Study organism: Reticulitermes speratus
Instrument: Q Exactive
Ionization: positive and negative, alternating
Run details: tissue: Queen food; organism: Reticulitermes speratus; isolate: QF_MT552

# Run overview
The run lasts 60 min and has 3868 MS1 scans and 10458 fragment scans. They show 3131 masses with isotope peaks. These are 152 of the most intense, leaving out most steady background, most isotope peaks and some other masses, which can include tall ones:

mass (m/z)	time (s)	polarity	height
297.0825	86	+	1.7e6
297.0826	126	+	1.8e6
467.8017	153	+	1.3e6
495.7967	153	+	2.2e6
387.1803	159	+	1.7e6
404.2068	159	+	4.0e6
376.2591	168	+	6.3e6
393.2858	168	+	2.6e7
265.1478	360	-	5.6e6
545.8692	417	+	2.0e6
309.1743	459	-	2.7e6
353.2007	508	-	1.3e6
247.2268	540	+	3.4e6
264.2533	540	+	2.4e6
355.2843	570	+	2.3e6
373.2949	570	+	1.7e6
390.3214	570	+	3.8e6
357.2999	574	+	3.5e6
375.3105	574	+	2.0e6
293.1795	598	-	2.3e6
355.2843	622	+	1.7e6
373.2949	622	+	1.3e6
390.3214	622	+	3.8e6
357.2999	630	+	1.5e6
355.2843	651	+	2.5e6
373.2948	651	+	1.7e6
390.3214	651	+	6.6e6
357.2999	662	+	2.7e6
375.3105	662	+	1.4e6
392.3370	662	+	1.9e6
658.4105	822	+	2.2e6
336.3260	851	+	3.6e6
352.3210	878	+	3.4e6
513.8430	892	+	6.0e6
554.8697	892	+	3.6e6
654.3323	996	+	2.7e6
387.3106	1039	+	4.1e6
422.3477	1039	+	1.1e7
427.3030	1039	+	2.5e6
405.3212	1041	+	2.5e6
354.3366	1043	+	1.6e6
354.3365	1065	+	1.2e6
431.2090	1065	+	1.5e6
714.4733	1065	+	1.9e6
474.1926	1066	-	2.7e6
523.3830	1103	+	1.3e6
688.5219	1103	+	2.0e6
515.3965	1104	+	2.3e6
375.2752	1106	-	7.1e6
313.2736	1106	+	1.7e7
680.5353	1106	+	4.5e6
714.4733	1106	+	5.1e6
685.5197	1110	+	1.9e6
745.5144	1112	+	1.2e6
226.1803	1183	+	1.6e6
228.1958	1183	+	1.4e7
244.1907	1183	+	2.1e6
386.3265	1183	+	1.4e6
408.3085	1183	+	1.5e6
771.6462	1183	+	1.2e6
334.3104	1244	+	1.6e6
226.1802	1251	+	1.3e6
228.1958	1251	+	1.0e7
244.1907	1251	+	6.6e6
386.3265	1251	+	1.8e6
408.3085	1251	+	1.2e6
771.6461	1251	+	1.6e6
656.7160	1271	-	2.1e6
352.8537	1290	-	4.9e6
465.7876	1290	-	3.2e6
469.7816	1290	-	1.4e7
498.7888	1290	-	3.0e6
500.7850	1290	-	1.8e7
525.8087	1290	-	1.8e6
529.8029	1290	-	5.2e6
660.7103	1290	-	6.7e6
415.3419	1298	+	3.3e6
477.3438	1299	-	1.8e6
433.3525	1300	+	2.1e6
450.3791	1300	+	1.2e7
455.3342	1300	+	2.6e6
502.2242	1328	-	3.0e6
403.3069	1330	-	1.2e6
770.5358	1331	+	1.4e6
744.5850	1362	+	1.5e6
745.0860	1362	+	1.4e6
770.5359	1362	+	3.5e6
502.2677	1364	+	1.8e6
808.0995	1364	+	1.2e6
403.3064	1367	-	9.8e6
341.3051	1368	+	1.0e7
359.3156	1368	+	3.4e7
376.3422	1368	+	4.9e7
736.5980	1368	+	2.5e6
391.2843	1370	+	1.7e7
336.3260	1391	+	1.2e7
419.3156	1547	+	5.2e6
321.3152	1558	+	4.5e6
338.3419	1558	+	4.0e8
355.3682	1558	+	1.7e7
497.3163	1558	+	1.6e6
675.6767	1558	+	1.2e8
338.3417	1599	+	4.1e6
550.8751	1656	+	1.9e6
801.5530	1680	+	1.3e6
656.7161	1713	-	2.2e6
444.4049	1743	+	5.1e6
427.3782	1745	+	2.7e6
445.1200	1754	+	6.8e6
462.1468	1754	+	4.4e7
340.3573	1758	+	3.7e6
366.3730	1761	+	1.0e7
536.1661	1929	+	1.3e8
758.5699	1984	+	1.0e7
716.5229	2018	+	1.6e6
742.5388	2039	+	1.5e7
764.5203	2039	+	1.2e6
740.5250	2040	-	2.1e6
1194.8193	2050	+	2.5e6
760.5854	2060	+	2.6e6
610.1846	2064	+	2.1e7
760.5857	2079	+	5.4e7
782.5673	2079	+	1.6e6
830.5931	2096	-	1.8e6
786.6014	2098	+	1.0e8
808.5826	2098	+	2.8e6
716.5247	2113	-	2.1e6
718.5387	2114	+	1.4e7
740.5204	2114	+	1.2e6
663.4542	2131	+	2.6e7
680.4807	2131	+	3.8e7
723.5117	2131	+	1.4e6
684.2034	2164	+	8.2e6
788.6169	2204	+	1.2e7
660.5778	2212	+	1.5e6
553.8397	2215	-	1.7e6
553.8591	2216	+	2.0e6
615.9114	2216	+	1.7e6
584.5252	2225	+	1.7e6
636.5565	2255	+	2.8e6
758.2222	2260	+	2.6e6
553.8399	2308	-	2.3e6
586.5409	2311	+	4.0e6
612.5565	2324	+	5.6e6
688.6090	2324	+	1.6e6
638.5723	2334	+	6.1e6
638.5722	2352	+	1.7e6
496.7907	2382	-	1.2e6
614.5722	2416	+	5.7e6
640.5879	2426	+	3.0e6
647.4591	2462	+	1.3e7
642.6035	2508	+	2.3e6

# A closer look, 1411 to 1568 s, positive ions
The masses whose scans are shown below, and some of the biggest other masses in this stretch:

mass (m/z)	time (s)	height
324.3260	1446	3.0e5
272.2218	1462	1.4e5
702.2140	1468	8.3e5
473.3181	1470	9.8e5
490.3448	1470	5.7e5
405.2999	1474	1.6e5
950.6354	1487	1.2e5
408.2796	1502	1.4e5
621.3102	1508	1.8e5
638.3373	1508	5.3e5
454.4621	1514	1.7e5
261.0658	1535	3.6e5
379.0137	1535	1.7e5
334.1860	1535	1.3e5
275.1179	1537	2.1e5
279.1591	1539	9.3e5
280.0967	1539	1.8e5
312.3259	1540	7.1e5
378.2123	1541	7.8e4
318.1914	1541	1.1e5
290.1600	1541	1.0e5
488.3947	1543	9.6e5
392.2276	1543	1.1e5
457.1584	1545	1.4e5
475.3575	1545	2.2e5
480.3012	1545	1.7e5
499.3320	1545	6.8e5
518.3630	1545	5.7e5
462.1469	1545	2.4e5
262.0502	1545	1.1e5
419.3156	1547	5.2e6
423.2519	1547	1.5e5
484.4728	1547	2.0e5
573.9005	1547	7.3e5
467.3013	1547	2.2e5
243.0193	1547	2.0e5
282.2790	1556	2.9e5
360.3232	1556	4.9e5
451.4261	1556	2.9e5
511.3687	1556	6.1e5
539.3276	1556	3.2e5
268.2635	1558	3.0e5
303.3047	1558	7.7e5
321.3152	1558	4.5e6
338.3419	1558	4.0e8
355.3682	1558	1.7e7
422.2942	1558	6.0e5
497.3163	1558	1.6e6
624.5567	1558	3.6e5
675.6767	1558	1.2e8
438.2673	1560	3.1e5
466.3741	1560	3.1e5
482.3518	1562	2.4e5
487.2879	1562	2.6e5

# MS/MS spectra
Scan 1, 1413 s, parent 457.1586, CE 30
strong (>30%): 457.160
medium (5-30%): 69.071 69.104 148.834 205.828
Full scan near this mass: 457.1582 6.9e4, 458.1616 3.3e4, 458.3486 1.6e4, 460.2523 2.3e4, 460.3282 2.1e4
Composition C21H26N2NaO8+; not identified further. Another ion of the same compound would help confirm this.

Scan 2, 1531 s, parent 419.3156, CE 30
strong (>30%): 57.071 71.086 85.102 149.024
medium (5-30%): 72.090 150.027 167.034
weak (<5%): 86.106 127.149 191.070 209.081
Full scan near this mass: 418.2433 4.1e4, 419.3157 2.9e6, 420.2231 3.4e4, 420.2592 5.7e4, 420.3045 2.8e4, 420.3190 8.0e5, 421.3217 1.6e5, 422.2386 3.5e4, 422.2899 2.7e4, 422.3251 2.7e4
Likely formula C26H42O4 ([M+H]+, ion C26H43O4+). Likely class: Benzene and substituted derivatives.
Peak assignments:
- 167.034 C8H7O4+
- 149.024 C8H5O3+
- 85.102 C6H13+
- 71.086 C5H11+
- 57.071 C4H9+

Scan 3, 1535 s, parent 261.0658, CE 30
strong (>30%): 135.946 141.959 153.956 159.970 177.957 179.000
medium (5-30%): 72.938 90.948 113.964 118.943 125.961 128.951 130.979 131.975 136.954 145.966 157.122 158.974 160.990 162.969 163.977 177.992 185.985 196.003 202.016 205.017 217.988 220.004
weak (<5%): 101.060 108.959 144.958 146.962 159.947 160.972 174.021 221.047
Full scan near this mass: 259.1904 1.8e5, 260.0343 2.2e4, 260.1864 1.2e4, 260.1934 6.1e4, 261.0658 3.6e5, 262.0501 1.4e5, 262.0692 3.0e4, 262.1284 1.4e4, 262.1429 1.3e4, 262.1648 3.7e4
Likely iron adduct ion: FeC9H19NO4+.

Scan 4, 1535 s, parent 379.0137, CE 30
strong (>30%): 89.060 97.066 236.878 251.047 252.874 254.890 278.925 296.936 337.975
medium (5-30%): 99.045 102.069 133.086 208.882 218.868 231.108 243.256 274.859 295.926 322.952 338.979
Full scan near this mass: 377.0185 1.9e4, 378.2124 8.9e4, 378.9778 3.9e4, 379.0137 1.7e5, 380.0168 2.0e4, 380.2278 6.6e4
Reads as inorganic or metal-containing ion.

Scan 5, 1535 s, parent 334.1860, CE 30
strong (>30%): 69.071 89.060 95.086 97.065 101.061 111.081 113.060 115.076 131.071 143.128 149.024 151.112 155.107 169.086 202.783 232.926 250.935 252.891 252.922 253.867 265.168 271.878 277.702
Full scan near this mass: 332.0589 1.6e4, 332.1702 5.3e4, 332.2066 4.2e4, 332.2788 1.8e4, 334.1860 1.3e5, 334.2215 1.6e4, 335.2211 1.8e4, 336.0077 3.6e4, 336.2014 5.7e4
Ion formula probably C15H28NO7+. This spectrum alone may not be enough to confirm it.
Peak assignments:
- 169.086 C9H13O3+
- 155.107 C9H15O2+
- 151.112 C10H15O+
- 149.024 C8H5O3+
- 131.071 C6H11O3+
- 115.076 C6H11O2+
- 113.060 C6H9O2+
- 111.081 C7H11O+
- 101.061 C5H9O2+
- 97.065 C6H9O+
- 95.086 C7H11+
- 89.060 C4H9O2+
- 69.071 C5H9+

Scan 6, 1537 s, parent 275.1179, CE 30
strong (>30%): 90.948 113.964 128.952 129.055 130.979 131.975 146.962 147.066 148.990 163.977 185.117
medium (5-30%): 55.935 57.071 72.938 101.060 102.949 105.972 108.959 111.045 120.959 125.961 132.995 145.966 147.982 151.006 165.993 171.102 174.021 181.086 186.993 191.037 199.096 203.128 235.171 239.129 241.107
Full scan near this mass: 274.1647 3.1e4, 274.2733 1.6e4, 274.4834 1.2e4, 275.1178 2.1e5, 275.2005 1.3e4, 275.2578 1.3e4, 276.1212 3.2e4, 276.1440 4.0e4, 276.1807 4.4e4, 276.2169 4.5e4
Likely iron adduct ion: FeC11H25NO3+.

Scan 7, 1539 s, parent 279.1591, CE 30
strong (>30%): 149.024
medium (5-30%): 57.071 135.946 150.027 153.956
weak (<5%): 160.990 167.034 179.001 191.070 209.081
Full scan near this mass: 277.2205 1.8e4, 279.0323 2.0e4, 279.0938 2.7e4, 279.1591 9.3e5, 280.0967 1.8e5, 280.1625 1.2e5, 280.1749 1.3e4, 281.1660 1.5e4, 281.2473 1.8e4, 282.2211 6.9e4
Ion formula probably C16H23O4+. This spectrum alone may not be enough to confirm it.
Peak assignments:
- 149.024 C8H5O3+
- 57.071 C4H9+

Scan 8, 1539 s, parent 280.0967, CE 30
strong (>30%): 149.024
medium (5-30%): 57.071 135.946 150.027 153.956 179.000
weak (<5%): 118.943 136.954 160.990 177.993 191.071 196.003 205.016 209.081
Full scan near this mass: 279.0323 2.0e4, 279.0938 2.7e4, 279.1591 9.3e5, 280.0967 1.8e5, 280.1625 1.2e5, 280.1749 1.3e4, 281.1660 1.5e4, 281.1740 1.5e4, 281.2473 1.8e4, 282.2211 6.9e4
Formula candidates: C17H14NO3+, score 0.37.

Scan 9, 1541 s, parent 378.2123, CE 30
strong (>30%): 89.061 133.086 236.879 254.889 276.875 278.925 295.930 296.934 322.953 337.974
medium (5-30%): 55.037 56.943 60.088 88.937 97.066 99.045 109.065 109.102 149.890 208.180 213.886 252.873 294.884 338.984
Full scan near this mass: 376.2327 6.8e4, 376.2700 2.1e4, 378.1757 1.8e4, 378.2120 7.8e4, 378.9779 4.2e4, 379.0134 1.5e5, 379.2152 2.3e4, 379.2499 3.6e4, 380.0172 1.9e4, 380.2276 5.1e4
Unassigned.

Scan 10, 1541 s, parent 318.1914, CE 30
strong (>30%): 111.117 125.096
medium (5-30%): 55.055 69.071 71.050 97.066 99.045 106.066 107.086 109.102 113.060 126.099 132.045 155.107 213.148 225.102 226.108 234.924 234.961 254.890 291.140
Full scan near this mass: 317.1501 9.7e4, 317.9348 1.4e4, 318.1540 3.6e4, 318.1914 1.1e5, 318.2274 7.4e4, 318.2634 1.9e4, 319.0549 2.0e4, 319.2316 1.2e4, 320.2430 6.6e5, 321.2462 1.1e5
Ion formula probably C15H28NO6+. The spectrum may be mixed.
Peak assignments:
- 213.148 C12H21O3+
- 155.107 C9H15O2+
- 125.096 C8H13O+
- 113.060 C6H9O2+
- 111.117 C8H15+
- 109.102 C8H13+
- 107.086 C8H11+
- 99.045 C5H7O2+
- 97.066 C6H9O+
- 71.050 C4H7O+
- 69.071 C5H9+
- 55.055 C4H7+

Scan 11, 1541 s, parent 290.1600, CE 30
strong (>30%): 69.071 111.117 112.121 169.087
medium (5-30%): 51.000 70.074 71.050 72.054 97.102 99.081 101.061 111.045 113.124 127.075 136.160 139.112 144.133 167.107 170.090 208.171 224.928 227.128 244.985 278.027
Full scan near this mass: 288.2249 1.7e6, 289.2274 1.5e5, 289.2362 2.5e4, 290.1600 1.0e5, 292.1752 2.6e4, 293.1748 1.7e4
Ion formula probably C13H24NO6+.
Peak assignments:
- 227.128 C12H19O4+ loss of CH5NO2
- 169.087 C9H13O3+
- 167.107 C10H15O2+
- 139.112 C9H15O+
- 127.075 C7H11O2+
- 111.117 C8H15+
- 111.045 C6H7O2+
- 101.061 C5H9O2+
- 99.081 C6H11O+
- 97.102 C7H13+
- 71.050 C4H7O+
- 69.071 C5H9+

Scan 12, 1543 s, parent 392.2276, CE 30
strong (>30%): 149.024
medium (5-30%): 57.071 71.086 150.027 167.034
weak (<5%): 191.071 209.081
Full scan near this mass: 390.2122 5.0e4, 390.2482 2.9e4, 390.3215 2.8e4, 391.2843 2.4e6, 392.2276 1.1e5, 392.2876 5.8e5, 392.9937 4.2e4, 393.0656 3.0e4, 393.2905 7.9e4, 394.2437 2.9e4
Ion formula probably C18H34NO8+. This spectrum alone may not be enough to confirm it. The spectrum may be mixed.
Peak assignments:
- 167.034 C8H7O4+
- 149.024 C8H5O3+
- 71.086 C5H11+
- 57.071 C4H9+

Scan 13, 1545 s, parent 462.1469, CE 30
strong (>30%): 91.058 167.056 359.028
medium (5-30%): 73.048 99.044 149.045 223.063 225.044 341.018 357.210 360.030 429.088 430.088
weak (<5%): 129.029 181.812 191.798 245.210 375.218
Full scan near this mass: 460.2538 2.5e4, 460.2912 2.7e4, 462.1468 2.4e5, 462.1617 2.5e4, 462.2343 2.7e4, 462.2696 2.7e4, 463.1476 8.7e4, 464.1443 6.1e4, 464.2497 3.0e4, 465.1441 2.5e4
Reads as siloxane background ion.

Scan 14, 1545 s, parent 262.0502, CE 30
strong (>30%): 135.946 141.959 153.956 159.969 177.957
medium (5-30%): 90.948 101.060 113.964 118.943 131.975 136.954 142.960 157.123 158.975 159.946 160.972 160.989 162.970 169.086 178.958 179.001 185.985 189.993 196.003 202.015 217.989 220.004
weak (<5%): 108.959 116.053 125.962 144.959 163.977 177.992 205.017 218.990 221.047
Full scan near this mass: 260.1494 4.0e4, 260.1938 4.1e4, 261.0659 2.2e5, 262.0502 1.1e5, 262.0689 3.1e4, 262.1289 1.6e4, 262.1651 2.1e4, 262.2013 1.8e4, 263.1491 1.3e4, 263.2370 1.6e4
Reads as inorganic or metal-containing ion.

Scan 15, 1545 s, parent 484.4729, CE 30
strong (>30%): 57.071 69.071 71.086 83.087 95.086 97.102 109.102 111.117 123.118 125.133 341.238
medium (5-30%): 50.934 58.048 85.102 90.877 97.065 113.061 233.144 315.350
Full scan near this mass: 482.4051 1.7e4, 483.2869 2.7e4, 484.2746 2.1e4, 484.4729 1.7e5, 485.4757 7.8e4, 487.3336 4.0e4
Ion formula probably C30H62NO3+.
Peak assignments:
- 125.133 C9H17+
- 123.118 C9H15+
- 113.061 C6H9O2+
- 111.117 C8H15+
- 109.102 C8H13+
- 97.102 C7H13+
- 97.065 C6H9O+
- 95.086 C7H11+
- 85.102 C6H13+
- 83.087 C6H11+
- 71.086 C5H11+
- 69.071 C5H9+
- 57.071 C4H9+

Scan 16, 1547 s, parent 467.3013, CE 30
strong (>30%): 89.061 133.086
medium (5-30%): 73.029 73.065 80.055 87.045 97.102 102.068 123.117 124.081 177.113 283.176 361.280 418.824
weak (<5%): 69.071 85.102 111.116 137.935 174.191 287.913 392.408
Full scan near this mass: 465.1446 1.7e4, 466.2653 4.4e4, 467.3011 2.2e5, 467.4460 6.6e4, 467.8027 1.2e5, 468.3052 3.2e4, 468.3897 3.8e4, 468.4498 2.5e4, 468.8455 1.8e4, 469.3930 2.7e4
No confident match or formula.

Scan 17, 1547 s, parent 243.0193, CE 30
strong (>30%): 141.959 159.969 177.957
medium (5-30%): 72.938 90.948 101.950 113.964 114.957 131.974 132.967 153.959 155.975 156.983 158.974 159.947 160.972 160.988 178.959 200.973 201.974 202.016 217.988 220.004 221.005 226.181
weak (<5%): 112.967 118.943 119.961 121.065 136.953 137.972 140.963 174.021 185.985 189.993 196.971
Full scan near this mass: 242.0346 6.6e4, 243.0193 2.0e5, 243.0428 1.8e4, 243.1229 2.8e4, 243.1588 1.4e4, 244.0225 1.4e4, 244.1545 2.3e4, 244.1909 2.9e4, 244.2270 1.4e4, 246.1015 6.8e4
Reads as inorganic or metal-containing ion.

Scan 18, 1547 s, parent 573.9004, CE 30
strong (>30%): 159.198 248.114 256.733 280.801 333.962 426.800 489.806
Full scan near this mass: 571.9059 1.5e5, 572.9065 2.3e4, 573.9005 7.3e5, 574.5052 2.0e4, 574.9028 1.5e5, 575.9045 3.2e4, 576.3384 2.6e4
Reads as inorganic or metal-containing ion.

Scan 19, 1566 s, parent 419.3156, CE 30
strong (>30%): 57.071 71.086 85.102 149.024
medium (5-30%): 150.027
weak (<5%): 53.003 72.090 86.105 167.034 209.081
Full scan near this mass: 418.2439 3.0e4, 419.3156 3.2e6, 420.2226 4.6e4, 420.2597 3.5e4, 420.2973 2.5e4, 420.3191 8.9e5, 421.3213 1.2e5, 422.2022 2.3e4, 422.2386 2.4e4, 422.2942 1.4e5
Likely formula C26H42O4 ([M+H]+, ion C26H43O4+). Likely class: Benzene and substituted derivatives.
Peak assignments:
- 149.024 C8H5O3+
- 85.102 C6H13+
- 71.086 C5H11+
- 57.071 C4H9+

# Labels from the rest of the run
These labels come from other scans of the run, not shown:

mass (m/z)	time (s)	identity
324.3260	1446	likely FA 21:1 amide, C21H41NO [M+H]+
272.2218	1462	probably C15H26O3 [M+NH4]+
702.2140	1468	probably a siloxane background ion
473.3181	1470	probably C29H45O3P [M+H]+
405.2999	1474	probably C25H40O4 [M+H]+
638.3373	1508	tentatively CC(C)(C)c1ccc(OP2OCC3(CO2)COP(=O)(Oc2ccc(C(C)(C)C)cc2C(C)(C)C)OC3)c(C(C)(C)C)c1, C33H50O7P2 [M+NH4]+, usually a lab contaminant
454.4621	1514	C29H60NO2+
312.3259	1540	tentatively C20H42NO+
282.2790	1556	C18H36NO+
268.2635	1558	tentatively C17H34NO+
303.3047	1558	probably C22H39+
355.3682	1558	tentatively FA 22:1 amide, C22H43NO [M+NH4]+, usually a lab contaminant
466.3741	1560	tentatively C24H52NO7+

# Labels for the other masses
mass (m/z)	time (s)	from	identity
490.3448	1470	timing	probably [M+NH4]+ of the molecule that gives 473.3181 (C29H45O3P)
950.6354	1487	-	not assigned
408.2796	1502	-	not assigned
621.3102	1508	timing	probably [M+H]+ of the molecule that gives 638.3373 (C33H50O7P2), usually a lab contaminant
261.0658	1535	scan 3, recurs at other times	probably an iron adduct ion (perhaps background, or a peak's tail)
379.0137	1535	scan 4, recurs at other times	probably an inorganic or metal-containing ion (perhaps background, or a peak's tail)
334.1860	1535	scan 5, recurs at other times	tentatively C15H28NO7+ (perhaps background, or a peak's tail)
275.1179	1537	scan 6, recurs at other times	probably an iron adduct ion (perhaps background, or a peak's tail)
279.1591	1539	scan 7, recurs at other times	tentatively C16H23O4+ (perhaps background, or a peak's tail)
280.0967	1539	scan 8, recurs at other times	not assigned (perhaps background, or a peak's tail)
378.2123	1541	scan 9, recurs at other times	not assigned (perhaps background, or a peak's tail)
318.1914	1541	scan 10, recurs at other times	tentatively C15H28NO6+ (the spectrum may be mixed) (perhaps background, or a peak's tail)
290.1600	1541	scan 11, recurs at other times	tentatively C13H24NO6+ (perhaps background, or a peak's tail)
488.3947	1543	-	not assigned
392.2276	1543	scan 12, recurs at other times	tentatively C18H34NO8+ (the spectrum may be mixed) (perhaps background, or a peak's tail)
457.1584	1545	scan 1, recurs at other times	probably C21H26N2NaO8+ (perhaps background, or a peak's tail)
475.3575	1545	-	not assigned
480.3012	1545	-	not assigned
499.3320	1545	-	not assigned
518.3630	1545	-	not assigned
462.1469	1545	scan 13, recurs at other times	probably a siloxane background ion (perhaps background, or a peak's tail)
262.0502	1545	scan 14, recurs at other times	probably an inorganic or metal-containing ion (perhaps background, or a peak's tail)
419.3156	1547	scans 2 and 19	probably C26H42O4 [M+H]+
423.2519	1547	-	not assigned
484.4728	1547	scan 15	tentatively C30H62NO3+
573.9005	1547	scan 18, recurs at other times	probably an inorganic or metal-containing ion (perhaps background, or a peak's tail)
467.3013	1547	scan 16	not assigned
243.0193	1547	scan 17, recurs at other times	probably an inorganic or metal-containing ion (perhaps background, or a peak's tail)
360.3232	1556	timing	probably [M+Na]+ of the molecule that gives 355.3682 (tentatively FA 22:1 amide), usually a lab contaminant
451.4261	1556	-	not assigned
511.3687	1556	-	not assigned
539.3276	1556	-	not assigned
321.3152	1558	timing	probably [M+H-NH3]+ of the molecule that gives 355.3682 (tentatively FA 22:1 amide), usually a lab contaminant
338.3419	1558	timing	probably [M+H]+ of the molecule that gives 355.3682 (tentatively FA 22:1 amide), usually a lab contaminant
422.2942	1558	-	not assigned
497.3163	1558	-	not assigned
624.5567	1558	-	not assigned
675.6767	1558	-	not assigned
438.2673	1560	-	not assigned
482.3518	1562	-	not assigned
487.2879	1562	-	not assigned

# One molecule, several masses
- At 1470 s, 2 masses probably come from one molecule, C29H45O3P: 473.3181 [M+H]+ and 490.3448 [M+NH4]+.
- At 1508 s, 2 masses probably come from one molecule, tentatively CC(C)(C)c1ccc(OP2OCC3(CO2)COP(=O)(Oc2ccc(C(C)(C)C)cc2C(C)(C)C)OC3)c(C(C)(C)C)c1 (C33H50O7P2), usually a lab contaminant: 638.3373 [M+NH4]+ and 621.3102 [M+H]+.
- At 1558 s, 4 masses probably come from one molecule, tentatively FA 22:1 amide (C22H43NO), usually a lab contaminant: 355.3682 [M+NH4]+, 338.3419 [M+H]+, 360.3232 [M+Na]+ and 321.3152 [M+H-NH3]+.